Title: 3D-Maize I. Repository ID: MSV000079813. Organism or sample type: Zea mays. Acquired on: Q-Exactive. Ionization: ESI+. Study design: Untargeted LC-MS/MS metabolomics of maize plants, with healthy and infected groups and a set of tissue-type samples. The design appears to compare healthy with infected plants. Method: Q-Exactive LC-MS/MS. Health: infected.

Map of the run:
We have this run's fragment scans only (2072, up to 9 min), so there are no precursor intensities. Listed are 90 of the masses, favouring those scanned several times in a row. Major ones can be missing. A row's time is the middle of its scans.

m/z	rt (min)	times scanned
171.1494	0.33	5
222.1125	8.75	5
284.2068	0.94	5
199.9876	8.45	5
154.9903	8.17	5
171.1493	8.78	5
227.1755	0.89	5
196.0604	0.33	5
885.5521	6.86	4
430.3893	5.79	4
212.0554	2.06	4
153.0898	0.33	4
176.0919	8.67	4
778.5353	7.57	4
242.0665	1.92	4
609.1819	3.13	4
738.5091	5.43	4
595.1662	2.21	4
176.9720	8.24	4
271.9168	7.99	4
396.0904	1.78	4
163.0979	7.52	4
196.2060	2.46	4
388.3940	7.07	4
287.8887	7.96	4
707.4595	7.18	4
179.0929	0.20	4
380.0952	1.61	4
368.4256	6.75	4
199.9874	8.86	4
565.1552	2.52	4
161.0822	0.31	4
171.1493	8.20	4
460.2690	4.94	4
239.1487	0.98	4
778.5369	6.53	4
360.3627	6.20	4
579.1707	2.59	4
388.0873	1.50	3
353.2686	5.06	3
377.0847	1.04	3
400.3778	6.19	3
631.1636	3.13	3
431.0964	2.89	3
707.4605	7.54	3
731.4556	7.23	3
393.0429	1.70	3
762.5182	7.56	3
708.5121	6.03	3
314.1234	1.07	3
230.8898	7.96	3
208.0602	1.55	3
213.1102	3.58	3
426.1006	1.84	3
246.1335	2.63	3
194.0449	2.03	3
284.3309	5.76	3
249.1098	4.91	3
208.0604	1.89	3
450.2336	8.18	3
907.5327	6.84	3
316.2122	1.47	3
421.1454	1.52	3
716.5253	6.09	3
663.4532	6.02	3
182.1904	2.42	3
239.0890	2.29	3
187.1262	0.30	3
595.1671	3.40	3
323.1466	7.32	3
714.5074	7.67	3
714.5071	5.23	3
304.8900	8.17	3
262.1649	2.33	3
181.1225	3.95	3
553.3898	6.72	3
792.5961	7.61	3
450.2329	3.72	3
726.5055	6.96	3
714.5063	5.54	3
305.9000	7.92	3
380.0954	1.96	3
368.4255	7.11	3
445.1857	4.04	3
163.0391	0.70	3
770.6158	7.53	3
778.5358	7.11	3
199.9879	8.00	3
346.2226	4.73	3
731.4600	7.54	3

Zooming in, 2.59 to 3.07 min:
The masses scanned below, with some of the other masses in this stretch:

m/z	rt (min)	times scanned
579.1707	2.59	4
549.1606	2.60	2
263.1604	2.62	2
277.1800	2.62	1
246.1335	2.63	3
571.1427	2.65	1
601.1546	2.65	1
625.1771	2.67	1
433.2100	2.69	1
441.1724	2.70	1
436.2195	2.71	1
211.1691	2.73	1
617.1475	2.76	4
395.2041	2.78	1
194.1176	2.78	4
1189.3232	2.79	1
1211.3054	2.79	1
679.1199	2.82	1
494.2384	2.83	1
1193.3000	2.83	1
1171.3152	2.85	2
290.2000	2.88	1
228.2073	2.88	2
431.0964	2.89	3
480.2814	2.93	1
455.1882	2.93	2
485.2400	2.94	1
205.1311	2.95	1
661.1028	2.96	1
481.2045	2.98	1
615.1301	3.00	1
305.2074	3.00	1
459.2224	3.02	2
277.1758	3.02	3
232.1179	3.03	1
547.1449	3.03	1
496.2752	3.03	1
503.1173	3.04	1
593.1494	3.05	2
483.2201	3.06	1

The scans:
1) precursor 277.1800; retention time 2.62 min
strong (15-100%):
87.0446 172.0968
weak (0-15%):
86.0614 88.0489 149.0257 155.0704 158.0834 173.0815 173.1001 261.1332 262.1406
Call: Fragments with one fitting formula: 155.0704 C8H11O3+, 87.0446 C4H7O2+. Formula: undetermined. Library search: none.

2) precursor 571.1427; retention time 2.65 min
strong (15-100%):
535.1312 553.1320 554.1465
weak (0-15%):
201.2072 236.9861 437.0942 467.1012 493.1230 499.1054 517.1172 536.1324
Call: Ion C26H28NaO13+, likely [M+Na]+ of C26H28O13; structure open. Confidence 0.82.
Possible structures for C26H28O13 [M+Na]+ (probability): Chrysin 6-C-glucoside 8-C-arabinoside, O=c1cc(-c2ccccc2)oc2c(C3OCC(O)C(O)C3O)c(O)c(C3OC(CO)C(O)C(O)C3O)c(O)c12, p=0.05 | Chrysin 6-C-arabinoside 8-C-glucoside, O=c1cc(-c2ccccc2)oc2c(C3OC(CO)C(O)C(O)C3O)c(O)c(C3OCC(O)C(O)C3O)c(O)c12, p=0.04 | O=c1cc(-c2ccccc2)oc2c(C3OC(CO)C(O)C(O)C3O)c(O)c(C3OC(CO)C(O)C3O)c(O)c12, p=0.03 | none of these, p=0.88
Fragment ions: 553.1320 C26H26NaO12+

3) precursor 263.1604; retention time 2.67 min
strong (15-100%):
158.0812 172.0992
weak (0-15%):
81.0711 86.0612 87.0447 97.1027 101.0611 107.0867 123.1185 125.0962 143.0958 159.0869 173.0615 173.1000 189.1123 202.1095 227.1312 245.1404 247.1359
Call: Ion formula probably C11H23N2O5+. This scan alone may not settle the call. Confidence 0.78.
Fragment ions: 87.0447 C4H7O2+ | 125.0962 C8H13O+ | 158.0812 C7H12NO3+ | 172.0992 C11H12N2+• | 189.1123 C9H17O4+

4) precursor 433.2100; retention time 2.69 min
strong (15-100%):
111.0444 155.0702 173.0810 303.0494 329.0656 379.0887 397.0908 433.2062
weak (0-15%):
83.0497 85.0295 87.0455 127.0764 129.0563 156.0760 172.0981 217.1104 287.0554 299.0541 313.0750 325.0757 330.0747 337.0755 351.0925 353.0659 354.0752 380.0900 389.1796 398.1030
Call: Fragments with one fitting formula: 155.0702 C8H11O3+, 111.0444 C6H7O2+, 83.0497 C5H7O+. Formula: undetermined. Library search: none.

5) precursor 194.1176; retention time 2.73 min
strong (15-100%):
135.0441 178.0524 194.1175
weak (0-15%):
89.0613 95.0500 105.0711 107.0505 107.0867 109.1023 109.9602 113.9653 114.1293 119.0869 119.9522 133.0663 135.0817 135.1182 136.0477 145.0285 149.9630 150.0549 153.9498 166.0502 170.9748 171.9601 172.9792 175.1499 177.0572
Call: The ion is C11H16NO2+. This scan alone may not settle the call. Confidence 0.96.
Fragment ions: 95.0500 C6H7O+ | 135.0441 C8H7O2+ | 150.0549 C8H8NO2+ | 194.1175 C11H16NO2+ precursor

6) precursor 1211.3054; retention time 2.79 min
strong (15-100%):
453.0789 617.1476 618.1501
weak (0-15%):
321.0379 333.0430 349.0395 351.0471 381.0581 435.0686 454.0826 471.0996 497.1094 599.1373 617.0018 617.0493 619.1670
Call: The ion is C54H60NaO30+. Much of the strong signal is not assigned to this ion.

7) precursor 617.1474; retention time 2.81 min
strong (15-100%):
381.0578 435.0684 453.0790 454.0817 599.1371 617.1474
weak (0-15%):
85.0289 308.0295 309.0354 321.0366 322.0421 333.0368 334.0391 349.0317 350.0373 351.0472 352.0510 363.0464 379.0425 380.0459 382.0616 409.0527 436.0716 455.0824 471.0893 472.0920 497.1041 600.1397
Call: Likely 2''-O-rhamnosylisoorietin, CC1OC(OC2C(c3c(O)cc4oc(-c5ccc(O)c(O)c5)cc(=O)c4c3O)OC(CO)C(O)C2O)C(O)C(O)C1O or a close isomer (C27H30O15, [M+Na]+). Confidence 0.85.
Possible structures for C27H30O15 [M+Na]+ (probability): 2''-O-rhamnosylisoorietin, CC1OC(OC2C(c3c(O)cc4oc(-c5ccc(O)c(O)c5)cc(=O)c4c3O)OC(CO)C(O)C2O)C(O)C(O)C1O, p=0.33 | Orientin 2''-O-rhamnoside, CC1OC(OC2C(c3c(O)cc(O)c4c(=O)cc(-c5ccc(O)c(O)c5)oc34)OC(CO)C(O)C2O)C(O)C(O)C1O, p=0.04 | none of these, p=0.63
Fragment ions: 85.0289 C4H5O2+ | 321.0366 C16H10NaO6+ | 333.0368 C17H10NaO6+ | 349.0317 C17H10NaO7+ | 351.0472 C17H12NaO7+ | 379.0425 C18H12NaO8+ | 381.0578 C18H14NaO8+ | 409.0527 C19H14NaO9+ | 435.0684 C21H16NaO9+ | 453.0790 C21H18NaO10+ | 471.0893 C21H20NaO11+ | 497.1041 C23H22NaO11+ | 599.1371 C27H28NaO14+ | 617.1474 C27H30NaO15+ precursor

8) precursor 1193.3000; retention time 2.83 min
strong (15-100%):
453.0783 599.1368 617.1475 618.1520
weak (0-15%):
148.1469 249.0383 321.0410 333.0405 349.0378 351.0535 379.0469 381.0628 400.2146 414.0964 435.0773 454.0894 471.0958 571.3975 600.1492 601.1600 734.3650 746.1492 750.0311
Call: Ion formula probably C54H58NaO29+. This ion alone may not settle the call. Much of the strong signal is not assigned to this ion.

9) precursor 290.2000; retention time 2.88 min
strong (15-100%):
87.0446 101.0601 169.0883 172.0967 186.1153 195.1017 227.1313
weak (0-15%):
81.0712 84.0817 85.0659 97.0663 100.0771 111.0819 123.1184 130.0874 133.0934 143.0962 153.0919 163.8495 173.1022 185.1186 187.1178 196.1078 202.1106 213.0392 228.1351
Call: Fragments with one fitting formula: 87.0446 C4H7O2+. Formula: undetermined. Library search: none.

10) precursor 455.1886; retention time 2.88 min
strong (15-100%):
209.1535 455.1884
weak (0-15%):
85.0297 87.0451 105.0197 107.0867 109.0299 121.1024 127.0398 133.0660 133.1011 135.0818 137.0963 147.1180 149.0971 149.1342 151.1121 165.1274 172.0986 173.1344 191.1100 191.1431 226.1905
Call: [M+Na]+ of C20H32O10; best candidate, uncertain: 1,4,7,14,17,20-hexaoxacyclohexacosane-8,13,21,26-tetrone, O=C1CCCCC(=O)OCCOCCOC(=O)CCCCC(=O)OCCOCCO1. Confidence 0.68. Class: Carboxylic acids and derivatives. This ion alone may not settle the call.
Fragment ions: 127.0398 C6H7O3+ | 133.1011 C10H13+ | 137.0963 C9H13O+ | 151.1121 C10H15O+ | 165.1274 C11H17O+ | 191.1431 C13H19O+ | 209.1535 C13H21O2+ | 455.1884 C20H32NaO10+ precursor

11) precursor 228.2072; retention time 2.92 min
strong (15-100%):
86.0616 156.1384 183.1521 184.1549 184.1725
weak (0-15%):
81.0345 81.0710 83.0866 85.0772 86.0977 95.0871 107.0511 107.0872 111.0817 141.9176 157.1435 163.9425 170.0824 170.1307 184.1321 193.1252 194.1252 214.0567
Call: Ion formula probably C12H26N3O+. This scan alone may not settle the call.

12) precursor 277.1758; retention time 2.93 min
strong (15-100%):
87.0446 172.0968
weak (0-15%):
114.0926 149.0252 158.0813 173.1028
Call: Ion formula probably C12H25N2O5+. Confidence 0.90.
Fragment ions: 87.0446 C4H7O2+ | 158.0813 C7H12NO3+ | 172.0968 C8H14NO3+

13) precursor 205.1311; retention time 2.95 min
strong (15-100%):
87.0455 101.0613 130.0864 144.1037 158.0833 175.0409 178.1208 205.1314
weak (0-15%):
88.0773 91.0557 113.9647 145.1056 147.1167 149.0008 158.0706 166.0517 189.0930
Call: The ion is C10H18N2NaO+. This scan alone may not settle the call. Much of the strong signal is not assigned to this ion.

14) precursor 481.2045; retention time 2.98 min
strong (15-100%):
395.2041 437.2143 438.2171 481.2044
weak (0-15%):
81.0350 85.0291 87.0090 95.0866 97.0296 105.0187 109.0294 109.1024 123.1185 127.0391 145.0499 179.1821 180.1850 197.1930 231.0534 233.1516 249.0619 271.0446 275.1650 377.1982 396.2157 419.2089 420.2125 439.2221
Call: Ion C22H34NaO10+, likely [M+Na]+ of C22H34O10; structure open. Confidence 0.77.
Fragment ions: 85.0291 C4H5O2+ | 105.0187 C3H5O4+ | 109.0294 C6H5O2+ | 127.0391 C6H7O3+ | 145.0499 C6H9O4+ | 233.1516 C13H22NaO2+ | 271.0446 C11H11O8+ | 275.1650 C17H23O3+ | 395.2041 C19H32NaO7+ | 396.2157 C21H32O7+• | 437.2143 C21H34NaO8+ | 481.2044 C22H34NaO10+ precursor

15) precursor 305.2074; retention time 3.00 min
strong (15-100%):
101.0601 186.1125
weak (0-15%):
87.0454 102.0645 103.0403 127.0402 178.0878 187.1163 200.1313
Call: Fragments with one fitting formula: 101.0601 C5H9O2+. Candidate ion formulas, none certain: C14H29N2O5+, score 0.29. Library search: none.

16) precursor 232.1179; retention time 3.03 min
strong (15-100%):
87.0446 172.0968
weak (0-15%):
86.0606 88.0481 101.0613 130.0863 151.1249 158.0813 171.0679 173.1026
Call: [M+H]+ of C10H17NO5; best candidate, uncertain: 2-[acetyl(2-acetyloxyethyl)amino]ethyl acetate, CC(=O)OCCN(CCOC(C)=O)C(C)=O. Confidence 0.52.
Possible structures for C10H17NO5 [M+H]+ (probability): 2-[acetyl(2-acetyloxyethyl)amino]ethyl acetate, CC(=O)OCCN(CCOC(C)=O)C(C)=O, p=0.52 | none of these, p=0.48
Fragment ions: 86.0606 C4H8NO+ | 87.0446 C4H7O2+ | 158.0813 C7H12NO3+ | 172.0968 C8H14NO3+

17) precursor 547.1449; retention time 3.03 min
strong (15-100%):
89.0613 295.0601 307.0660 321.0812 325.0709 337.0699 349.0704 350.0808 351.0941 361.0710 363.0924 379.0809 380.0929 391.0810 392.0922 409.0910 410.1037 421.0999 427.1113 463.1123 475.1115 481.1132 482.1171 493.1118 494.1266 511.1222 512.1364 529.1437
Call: The ion is C26H27O13+. Confidence 1.00. Class: Flavonoids.
Fragment ions: 295.0601 C17H11O5+ | 307.0660 C11H15O10+ | 321.0812 C12H17O10+ | 325.0709 C18H13O6+ | 337.0699 C19H13O6+ | 349.0704 C20H13O6+ | 351.0941 C13H19O11+ | 363.0924 C14H19O11+ | 379.0809 C21H15O7+ | 409.0910 C22H17O8+ | 421.0999 C16H21O13+ | 481.1132 C25H21O10+ | 493.1118 C26H21O10+ | 511.1222 C26H23O11+

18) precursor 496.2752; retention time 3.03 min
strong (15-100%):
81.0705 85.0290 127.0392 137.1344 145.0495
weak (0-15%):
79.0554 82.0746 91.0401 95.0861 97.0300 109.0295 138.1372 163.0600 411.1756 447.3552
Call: [M+NH4]+ of C22H38O11; a weak lead is Jasminoside N, CC(C)=CCCC(C)=CCOC1OC(COC2OC(CO)C(O)C(O)C2O)C(O)C(O)C1O or something close to it. Confidence 0.51.
Possible structures for C22H38O11 [M+NH4]+ (probability): Jasminoside N, CC(C)=CCCC(C)=CCOC1OC(COC2OC(CO)C(O)C(O)C2O)C(O)C(O)C1O, p=0.12 | C=CC(C)(CCC=C(C)C)OC1OC(CO)C(OC2OC(CO)C(O)C(O)C2O)C(O)C1O, p=0.09 | CC(C)=CCCC(C)=CCOC1OC(CO)C(OC2OC(CO)C(O)C(O)C2O)C(O)C1O, p=0.06 | C=CC(C)(CCC=C(C)C)OC1OC(COC2OC(CO)C(O)C(O)C2O)C(O)C(O)C1O (in silico), p=0.03 | none of these, p=0.70
Fragment ions: 81.0705 C6H9+ | 85.0290 C4H5O2+ | 95.0861 C7H11+ | 127.0392 C6H7O3+ | 145.0495 C6H9O4+ | 163.0600 C6H11O5+

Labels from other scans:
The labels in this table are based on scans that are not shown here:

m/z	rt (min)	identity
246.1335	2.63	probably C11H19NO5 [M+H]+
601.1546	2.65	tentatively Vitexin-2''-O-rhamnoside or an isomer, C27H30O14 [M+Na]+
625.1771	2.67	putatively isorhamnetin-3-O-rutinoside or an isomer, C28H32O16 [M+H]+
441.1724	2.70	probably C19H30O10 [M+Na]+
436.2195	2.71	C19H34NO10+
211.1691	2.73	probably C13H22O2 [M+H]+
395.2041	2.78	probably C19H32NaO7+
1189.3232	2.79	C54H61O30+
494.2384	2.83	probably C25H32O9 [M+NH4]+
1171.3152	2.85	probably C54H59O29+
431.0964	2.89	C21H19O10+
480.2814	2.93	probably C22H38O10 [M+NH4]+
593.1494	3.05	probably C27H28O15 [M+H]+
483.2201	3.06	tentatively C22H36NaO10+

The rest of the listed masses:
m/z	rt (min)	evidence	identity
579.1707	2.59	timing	probably [M+H]+ of the molecule that gives 601.1546 (tentatively Vitexin-2''-O-rhamnoside or an isomer)
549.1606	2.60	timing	probably [M+H]+ of the molecule that gives 571.1427 (C26H28O13)
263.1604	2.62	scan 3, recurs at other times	tentatively C11H23N2O5+ (perhaps background, or a peak's tail)
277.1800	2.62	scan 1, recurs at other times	no label (perhaps background, or a peak's tail)
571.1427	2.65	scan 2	probably C26H28O13 [M+Na]+
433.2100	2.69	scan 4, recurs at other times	no label (perhaps background, or a peak's tail)
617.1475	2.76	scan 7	likely 2''-O-rhamnosylisoorietin or an isomer, C27H30O15 [M+Na]+
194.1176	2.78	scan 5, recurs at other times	probably C11H16NO2+ (perhaps background, or a peak's tail)
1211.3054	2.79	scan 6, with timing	probably [2M+Na]+ of the molecule that gives 617.1475 (likely 2''-O-rhamnosylisoorietin or an isomer)
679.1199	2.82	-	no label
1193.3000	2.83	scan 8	tentatively C54H58NaO29+ (the spectrum may be mixed)
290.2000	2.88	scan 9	no label
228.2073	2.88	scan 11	tentatively C12H26N3O+
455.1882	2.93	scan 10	tentatively 1,4,7,14,17,20-hexaoxacyclohexacosane-8,13,21,26-tetrone, C20H32O10 [M+Na]+, usually a lab contaminant
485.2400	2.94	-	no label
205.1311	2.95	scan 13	probably C10H18N2NaO+ (the spectrum may be mixed)
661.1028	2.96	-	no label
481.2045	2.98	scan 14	probably C22H34O10 [M+Na]+
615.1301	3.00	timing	probably [M+Na]+ of the molecule that gives 593.1494 (C27H28O15)
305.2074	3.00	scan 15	no label
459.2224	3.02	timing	probably [M+H]+ of the molecule that gives 481.2045 (C22H34O10)
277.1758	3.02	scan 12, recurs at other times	tentatively C12H25N2O5+ (perhaps background, or a peak's tail)
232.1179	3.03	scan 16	tentatively 2-[acetyl(2-acetyloxyethyl)amino]ethyl acetate, C10H17NO5 [M+H]+, usually a lab contaminant
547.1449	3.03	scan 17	C26H27O13+
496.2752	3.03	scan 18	tentatively Jasminoside N or an isomer, C22H38O11 [M+NH4]+
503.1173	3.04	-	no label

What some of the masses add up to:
- At 2.65 min, 2 masses probably come from one molecule, C26H28O13: 571.1427 [M+Na]+ and 549.1606 [M+H]+.
- At 2.65 min, 2 masses probably come from one molecule, tentatively Vitexin-2''-O-rhamnoside or an isomer (C27H30O14): 601.1546 [M+Na]+ and 579.1707 [M+H]+.
- At 2.76 min, 2 masses probably come from one molecule, likely 2''-O-rhamnosylisoorietin or an isomer (C27H30O15): 617.1475 [M+Na]+ and 1211.3054 [2M+Na]+.
- At 2.98 min, 2 masses probably come from one molecule, C22H34O10: 481.2045 [M+Na]+ and 459.2224 [M+H]+.
- At 3.05 min, 2 masses probably come from one molecule, C27H28O15: 593.1494 [M+H]+ and 615.1301 [M+Na]+.